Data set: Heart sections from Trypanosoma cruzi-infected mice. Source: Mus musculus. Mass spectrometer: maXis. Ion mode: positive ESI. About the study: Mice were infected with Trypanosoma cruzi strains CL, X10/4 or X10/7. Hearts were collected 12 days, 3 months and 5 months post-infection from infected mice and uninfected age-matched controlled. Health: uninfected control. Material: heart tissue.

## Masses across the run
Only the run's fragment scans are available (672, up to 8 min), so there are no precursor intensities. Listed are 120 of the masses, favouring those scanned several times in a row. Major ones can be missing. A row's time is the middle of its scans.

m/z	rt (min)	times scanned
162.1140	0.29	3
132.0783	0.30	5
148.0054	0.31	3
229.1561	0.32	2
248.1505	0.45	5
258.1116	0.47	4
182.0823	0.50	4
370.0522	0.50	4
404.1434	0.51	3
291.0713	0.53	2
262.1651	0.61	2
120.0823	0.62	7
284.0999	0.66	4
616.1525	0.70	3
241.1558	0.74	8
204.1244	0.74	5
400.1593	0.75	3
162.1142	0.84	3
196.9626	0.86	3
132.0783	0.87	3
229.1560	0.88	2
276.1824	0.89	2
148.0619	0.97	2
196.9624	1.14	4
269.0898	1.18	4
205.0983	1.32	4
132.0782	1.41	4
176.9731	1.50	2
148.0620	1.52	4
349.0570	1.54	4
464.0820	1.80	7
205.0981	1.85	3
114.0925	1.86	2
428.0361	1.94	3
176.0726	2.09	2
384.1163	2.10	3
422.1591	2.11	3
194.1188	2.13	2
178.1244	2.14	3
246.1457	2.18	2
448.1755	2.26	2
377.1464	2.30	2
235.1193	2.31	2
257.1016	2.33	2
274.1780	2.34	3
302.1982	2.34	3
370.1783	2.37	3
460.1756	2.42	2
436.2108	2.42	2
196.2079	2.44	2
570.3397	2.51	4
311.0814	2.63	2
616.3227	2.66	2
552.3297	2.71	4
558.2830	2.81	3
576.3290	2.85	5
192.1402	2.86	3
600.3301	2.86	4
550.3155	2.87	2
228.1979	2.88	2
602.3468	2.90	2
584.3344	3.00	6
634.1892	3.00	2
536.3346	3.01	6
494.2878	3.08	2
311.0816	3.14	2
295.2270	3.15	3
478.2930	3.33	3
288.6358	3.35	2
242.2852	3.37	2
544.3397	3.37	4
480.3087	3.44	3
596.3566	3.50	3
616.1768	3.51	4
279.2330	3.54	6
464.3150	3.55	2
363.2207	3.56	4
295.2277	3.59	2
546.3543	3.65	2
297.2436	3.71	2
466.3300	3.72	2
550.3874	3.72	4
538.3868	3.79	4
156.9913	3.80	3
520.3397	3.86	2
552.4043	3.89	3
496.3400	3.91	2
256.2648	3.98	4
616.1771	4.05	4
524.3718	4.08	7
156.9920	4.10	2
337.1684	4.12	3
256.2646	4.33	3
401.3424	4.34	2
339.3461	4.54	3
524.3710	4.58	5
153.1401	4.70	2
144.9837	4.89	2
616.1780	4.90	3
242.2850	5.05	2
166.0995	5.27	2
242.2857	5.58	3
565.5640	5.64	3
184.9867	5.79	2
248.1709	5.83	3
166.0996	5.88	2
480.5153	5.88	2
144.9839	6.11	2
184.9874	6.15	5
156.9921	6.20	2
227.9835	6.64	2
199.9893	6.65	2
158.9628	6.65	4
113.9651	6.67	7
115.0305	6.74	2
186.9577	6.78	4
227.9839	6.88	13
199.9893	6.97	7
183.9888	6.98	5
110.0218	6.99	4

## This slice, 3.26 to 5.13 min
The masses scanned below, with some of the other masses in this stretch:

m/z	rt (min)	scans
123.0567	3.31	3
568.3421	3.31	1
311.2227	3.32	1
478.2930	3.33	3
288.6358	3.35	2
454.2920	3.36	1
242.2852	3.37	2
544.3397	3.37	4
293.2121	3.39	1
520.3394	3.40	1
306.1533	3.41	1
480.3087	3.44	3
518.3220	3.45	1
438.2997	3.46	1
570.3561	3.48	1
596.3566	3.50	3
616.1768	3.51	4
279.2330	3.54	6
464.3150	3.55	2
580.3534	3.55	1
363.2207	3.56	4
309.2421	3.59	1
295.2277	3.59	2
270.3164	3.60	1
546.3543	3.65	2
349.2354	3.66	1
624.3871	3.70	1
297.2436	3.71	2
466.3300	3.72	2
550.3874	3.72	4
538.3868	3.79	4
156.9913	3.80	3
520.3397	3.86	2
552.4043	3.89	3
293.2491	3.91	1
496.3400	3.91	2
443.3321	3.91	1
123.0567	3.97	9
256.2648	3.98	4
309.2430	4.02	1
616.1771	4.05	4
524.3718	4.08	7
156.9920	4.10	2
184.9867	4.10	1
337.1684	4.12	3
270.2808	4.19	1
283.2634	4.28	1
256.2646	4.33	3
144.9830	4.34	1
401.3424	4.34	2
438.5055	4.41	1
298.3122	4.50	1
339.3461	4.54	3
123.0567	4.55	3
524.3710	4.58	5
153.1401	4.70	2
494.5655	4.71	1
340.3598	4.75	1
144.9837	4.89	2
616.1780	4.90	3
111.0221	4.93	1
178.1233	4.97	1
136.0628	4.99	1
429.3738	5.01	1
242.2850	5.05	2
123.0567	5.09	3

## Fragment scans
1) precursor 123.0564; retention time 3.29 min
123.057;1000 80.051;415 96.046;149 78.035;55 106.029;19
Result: Peaks explained: 106.029 C6H4NO+, 96.046 C5H6NO+, 80.051 C5H6N+, 78.035 C5H4N+. Best structure, with high confidence: Nicotinamide, NC(=O)c1cccnc1 (C6H6N2O, [M+H]+).
Structure candidates for C6H6N2O [M+H]+, most likely first: Nicotinamide, NC(=O)c1cccnc1, p=0.91; none of these, p=0.09

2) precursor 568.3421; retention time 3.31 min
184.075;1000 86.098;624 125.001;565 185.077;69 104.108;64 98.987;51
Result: Fragments are those of a lysophosphatidylcholine. Mass fits LPC 22:6, C30H50NO7P, as [M+H]+.

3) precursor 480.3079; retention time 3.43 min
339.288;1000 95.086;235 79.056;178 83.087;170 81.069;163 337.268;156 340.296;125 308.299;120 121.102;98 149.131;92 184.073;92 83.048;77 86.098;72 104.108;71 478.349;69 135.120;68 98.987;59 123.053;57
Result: Fragment formulas: 95.086 C7H11+, 83.087 C6H11+, 79.056 C6H7+. The ion is C23H47NO7P+.

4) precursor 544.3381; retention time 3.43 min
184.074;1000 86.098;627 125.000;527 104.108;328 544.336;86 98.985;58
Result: Assigned product ions: 184.074 C5H15NO4P+, 125.000 C2H6O4P+, 86.098 C5H12N+. [M+H]+ of LPC 20:4, C28H50NO7P (rule-based lipid annotation). The chain is known only by its carbons and double bonds.

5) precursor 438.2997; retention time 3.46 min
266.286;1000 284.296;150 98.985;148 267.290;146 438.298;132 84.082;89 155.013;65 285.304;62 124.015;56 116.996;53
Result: Fragments: 284.296 C18H38NO+, 266.286 C18H36N+, 98.985 H4O4P+. Tentative: LPE O-16:1 (C21H44NO6P, [M+H]+).

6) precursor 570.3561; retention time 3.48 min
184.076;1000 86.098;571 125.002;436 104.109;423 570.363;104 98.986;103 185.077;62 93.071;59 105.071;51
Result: Fragments: 125.002 C2H6O4P+, 104.109 C5H14NO+, 86.098 C5H12N+. [M+H]+ of LPC 22:5, C30H52NO7P (rule-based lipid annotation).

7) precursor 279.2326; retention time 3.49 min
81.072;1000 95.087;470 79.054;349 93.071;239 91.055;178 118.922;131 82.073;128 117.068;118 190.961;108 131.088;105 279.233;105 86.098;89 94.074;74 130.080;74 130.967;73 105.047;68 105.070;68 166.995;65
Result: Fragment formulas: 131.088 C10H11+, 95.087 C7H11+, 93.071 C7H9+, 91.055 C7H7+, 81.072 C6H9+, 79.054 C6H7+. The ion is C18H31O2+.

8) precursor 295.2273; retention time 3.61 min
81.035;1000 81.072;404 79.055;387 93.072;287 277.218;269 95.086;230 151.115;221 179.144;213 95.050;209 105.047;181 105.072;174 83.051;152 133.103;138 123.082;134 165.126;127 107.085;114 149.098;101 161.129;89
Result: Fragments: 93.072 C7H9+, 81.072 C6H9+, 81.035 C5H5O+, 79.055 C6H7+. Tentative composition C18H31O3+.

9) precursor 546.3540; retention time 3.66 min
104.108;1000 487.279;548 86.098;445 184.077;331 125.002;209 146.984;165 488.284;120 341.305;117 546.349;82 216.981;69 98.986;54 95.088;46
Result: Neutral losses: C3H9N (trimethylamine) to 487.279. Marker ions: 104.108 choline. [M+Na]+ of C26H54NO7P. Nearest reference: LPC 18:0; the fit is partial.

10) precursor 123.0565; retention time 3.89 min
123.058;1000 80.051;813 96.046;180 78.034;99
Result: Peaks explained: 96.046 C5H6NO+, 80.051 C5H6N+, 78.034 C5H4N+. Best structure, with high confidence: Nicotinamide, NC(=O)c1cccnc1 (C6H6N2O, [M+H]+).
Structure candidates for C6H6N2O [M+H]+, most likely first: Nicotinamide, NC(=O)c1cccnc1, p=0.90; none of these, p=0.10

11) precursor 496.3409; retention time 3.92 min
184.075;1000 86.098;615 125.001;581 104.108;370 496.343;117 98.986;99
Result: Level 3: LPC 16:0 | C24H50NO7P | [M+H]+.

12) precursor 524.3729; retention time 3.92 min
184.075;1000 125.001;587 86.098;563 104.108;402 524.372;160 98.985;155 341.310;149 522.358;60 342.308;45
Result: Peaks explained: 341.310 C21H41O3+, 184.075 C5H15NO4P+, 125.001 C2H6O4P+, 104.108 C5H14NO+, 98.985 H4O4P+, 86.098 C5H12N+. Fragments are those of a lysophosphatidylcholine. Mass fits LPC 18:0, C26H54NO7P, as [M+H]+. The spectrum gives chain length, not branching or attachment site.

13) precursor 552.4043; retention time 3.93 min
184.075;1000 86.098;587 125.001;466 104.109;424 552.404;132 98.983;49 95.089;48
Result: Assigned ions: 125.001 C2H6O4P+, 104.109 C5H14NO+, 86.098 C5H12N+. Fragments are those of a lysophosphatidylcholine. Mass fits LPC 20:0, C28H58NO7P, as [M+H]+.

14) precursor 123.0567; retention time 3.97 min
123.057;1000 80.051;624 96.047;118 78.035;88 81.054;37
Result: Fragment formulas: 96.047 C5H6NO+, 80.051 C5H6N+, 78.035 C5H4N+. Best structure, with high confidence: Nicotinamide, NC(=O)c1cccnc1 (C6H6N2O, [M+H]+).
Structure candidates for C6H6N2O [M+H]+, most likely first: Nicotinamide, NC(=O)c1cccnc1, p=0.90; none of these, p=0.10

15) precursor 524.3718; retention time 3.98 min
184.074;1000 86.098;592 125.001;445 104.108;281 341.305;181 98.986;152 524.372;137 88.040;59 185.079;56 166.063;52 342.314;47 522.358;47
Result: lysophosphatidylcholine; LPC 18:0; C26H54NO7P; [M+H]+.

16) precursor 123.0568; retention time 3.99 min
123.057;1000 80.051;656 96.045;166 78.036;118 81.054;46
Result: Best structure, with high confidence: Nicotinamide, NC(=O)c1cccnc1 (C6H6N2O, [M+H]+). Class: Pyridines and derivatives.
Structure candidates for C6H6N2O [M+H]+, most likely first: Nicotinamide, NC(=O)c1cccnc1, p=0.90; none of these, p=0.10

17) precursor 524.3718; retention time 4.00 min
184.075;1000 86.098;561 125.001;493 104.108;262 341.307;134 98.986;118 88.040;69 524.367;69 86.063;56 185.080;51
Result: Assigned ions: 184.075 C5H15NO4P+, 125.001 C2H6O4P+, 104.108 C5H14NO+, 86.098 C5H12N+. [M+H]+ of LPC 18:0, C26H54NO7P (rule-based lipid annotation).

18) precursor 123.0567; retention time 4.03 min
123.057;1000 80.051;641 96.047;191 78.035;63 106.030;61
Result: Assigned ions: 96.047 C5H6NO+, 80.051 C5H6N+, 78.035 C5H4N+. Best structure, with high confidence: Nicotinamide, NC(=O)c1cccnc1 (C6H6N2O, [M+H]+). Class: Pyridines and derivatives.
Structure candidates for C6H6N2O [M+H]+, most likely first: Nicotinamide, NC(=O)c1cccnc1, p=0.91; none of these, p=0.09

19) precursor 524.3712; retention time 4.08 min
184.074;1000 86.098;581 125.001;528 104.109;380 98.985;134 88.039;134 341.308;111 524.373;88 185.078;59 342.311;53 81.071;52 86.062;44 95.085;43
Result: Assigned product ions: 184.074 C5H15NO4P+, 125.001 C2H6O4P+, 86.098 C5H12N+. [M+H]+ of LPC 18:0, C26H54NO7P (rule-based lipid annotation).

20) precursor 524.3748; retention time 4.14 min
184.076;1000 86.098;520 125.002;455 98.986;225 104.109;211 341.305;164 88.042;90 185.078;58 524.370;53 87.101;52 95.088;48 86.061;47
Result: Fragment formulas: 125.002 C2H6O4P+, 86.098 C5H12N+. Fragments are those of a lysophosphatidylcholine. Mass fits LPC 18:0, C26H54NO7P, as [M+H]+. Branching and the place of the chain on the backbone are not determined.

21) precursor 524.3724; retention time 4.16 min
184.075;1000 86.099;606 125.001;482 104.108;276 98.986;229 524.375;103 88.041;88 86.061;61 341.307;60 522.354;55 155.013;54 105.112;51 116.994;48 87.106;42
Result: Fragments: 184.075 C5H15NO4P+, 125.001 C2H6O4P+, 104.108 C5H14NO+, 86.099 C5H12N+. [M+H]+ of LPC 18:0, C26H54NO7P (rule-based lipid annotation).

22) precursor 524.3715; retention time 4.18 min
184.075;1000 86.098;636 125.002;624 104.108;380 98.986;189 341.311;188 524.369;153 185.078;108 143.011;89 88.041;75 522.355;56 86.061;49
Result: Peaks explained: 184.075 C5H15NO4P+, 125.002 C2H6O4P+, 86.098 C5H12N+. LPC 18:0, C26H54NO7P, [M+H]+; lysophosphatidylcholine by its class-specific fragments. The spectrum gives chain length, not branching or attachment site.

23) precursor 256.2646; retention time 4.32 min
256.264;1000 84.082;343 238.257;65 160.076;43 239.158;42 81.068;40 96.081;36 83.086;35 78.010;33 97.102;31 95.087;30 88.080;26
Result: Fragment formulas: 238.257 C16H32N+, 84.082 C5H10N+. Likely formula C16H33NO ([M+H]+, ion C16H34NO+).

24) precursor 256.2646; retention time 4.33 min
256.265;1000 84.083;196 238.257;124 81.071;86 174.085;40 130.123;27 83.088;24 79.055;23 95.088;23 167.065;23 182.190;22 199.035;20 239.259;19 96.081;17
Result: Fragment formulas: 238.257 C16H32N+, 130.123 C7H16NO+, 84.083 C5H10N+, 81.071 C6H9+. Tentative composition C16H34NO+.

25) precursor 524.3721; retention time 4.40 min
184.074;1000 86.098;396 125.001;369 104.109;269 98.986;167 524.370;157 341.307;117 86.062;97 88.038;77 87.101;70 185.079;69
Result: Assigned ions: 184.074 C5H15NO4P+, 125.001 C2H6O4P+, 104.109 C5H14NO+, 86.098 C5H12N+. [M+H]+ of LPC 18:0, C26H54NO7P (rule-based lipid annotation).

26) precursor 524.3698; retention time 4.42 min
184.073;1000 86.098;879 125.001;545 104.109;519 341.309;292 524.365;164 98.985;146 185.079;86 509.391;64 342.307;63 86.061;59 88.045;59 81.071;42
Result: Assigned product ions: 341.309 C21H41O3+, 184.073 C5H15NO4P+, 125.001 C2H6O4P+, 104.109 C5H14NO+, 98.985 H4O4P+, 86.098 C5H12N+. Fragments are those of a lysophosphatidylcholine. Mass fits LPC 18:0, C26H54NO7P, as [M+H]+.

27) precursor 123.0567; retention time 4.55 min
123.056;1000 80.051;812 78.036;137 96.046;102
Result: Assigned product ions: 80.051 C5H6N+, 78.036 C5H4N+. Best structure, with high confidence: Nicotinamide, NC(=O)c1cccnc1 (C6H6N2O, [M+H]+). Class: Pyridines and derivatives.
Structure candidates for C6H6N2O [M+H]+, most likely first: Nicotinamide, NC(=O)c1cccnc1, p=0.90; none of these, p=0.10

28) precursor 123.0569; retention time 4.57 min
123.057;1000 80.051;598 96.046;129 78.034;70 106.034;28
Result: Assigned product ions: 96.046 C5H6NO+, 80.051 C5H6N+, 78.034 C5H4N+. Best structure, with high confidence: Nicotinamide, NC(=O)c1cccnc1 (C6H6N2O, [M+H]+). Class: Pyridines and derivatives.
Structure candidates for C6H6N2O [M+H]+, most likely first: Nicotinamide, NC(=O)c1cccnc1, p=0.91; none of these, p=0.09

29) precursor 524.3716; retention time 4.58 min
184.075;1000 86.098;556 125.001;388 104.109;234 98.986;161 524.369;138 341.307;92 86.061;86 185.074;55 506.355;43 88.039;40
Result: [M+H]+ of LPC 18:0, C26H54NO7P (rule-based lipid annotation).

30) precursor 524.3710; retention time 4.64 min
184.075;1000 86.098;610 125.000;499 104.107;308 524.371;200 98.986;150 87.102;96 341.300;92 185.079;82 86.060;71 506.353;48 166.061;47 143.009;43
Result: Assigned product ions: 184.075 C5H15NO4P+, 125.000 C2H6O4P+, 104.107 C5H14NO+, 98.986 H4O4P+, 86.098 C5H12N+, 86.060 C4H8NO+. [M+H]+ of LPC 18:0, C26H54NO7P (rule-based lipid annotation).

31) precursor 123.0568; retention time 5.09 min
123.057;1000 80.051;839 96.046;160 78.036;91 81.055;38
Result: Fragments: 96.046 C5H6NO+, 80.051 C5H6N+. Best structure, with high confidence: Nicotinamide, NC(=O)c1cccnc1 (C6H6N2O, [M+H]+). Class: Pyridines and derivatives.
Structure candidates for C6H6N2O [M+H]+, most likely first: Nicotinamide, NC(=O)c1cccnc1, p=0.90; none of these, p=0.10

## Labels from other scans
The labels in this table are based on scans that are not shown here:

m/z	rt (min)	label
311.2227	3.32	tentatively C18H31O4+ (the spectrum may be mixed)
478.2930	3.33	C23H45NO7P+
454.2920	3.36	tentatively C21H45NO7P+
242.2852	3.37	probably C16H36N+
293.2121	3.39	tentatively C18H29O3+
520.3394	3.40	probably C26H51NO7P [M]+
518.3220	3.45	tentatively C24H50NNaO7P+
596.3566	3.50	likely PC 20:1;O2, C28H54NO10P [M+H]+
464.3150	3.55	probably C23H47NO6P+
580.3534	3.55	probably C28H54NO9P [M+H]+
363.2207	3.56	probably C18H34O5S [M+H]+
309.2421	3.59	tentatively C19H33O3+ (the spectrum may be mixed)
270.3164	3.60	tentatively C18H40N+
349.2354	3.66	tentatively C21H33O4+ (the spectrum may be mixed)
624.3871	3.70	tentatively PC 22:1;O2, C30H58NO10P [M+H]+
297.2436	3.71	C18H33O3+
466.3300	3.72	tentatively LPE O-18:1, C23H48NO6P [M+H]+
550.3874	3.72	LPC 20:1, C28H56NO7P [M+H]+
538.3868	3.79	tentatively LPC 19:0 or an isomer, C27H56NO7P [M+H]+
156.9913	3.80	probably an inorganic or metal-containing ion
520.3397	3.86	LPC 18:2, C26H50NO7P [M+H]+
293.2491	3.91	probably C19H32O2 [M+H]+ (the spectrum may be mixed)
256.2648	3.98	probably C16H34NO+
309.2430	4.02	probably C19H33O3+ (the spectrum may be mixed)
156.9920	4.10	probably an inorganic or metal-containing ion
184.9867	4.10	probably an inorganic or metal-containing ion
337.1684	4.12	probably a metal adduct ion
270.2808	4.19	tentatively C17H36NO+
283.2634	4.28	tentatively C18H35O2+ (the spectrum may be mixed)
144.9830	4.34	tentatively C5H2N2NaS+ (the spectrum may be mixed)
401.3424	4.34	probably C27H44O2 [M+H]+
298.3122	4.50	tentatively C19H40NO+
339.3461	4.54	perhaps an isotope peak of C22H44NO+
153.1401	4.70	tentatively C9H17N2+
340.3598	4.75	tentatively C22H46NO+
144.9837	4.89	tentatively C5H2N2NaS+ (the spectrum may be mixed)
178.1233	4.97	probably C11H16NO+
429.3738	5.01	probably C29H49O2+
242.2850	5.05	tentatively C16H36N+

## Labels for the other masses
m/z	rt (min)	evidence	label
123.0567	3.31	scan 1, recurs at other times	Nicotinamide, C6H6N2O [M+H]+ (perhaps background, or a peak's tail)
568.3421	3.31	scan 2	LPC 22:6, C30H50NO7P [M+H]+
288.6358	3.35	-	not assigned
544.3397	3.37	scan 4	LPC 20:4, C28H50NO7P [M+H]+
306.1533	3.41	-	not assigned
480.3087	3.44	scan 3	C23H47NO7P+
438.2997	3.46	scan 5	tentatively LPE O-16:1 or an isomer, C21H44NO6P [M+H]+
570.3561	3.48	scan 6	LPC 22:5, C30H52NO7P [M+H]+
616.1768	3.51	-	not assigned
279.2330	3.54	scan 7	C18H31O2+
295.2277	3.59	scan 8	tentatively C18H31O3+
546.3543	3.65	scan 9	tentatively LPC 18:0 or an isomer, C26H54NO7P [M+Na]+
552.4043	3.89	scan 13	LPC 20:0, C28H58NO7P [M+H]+
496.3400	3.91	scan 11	LPC 16:0, C24H50NO7P [M+H]+
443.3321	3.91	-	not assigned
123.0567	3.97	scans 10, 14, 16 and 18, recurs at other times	Nicotinamide, C6H6N2O [M+H]+ (perhaps background, or a peak's tail)
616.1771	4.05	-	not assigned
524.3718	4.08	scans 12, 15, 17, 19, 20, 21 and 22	LPC 18:0, C26H54NO7P [M+H]+
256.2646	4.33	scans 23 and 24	probably C16H33NO [M+H]+
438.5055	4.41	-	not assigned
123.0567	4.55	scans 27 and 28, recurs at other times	Nicotinamide, C6H6N2O [M+H]+ (perhaps background, or a peak's tail)
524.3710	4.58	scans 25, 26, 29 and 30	LPC 18:0, C26H54NO7P [M+H]+
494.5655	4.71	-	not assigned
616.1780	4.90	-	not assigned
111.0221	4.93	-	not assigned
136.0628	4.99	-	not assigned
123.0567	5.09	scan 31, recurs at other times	Nicotinamide, C6H6N2O [M+H]+ (perhaps background, or a peak's tail)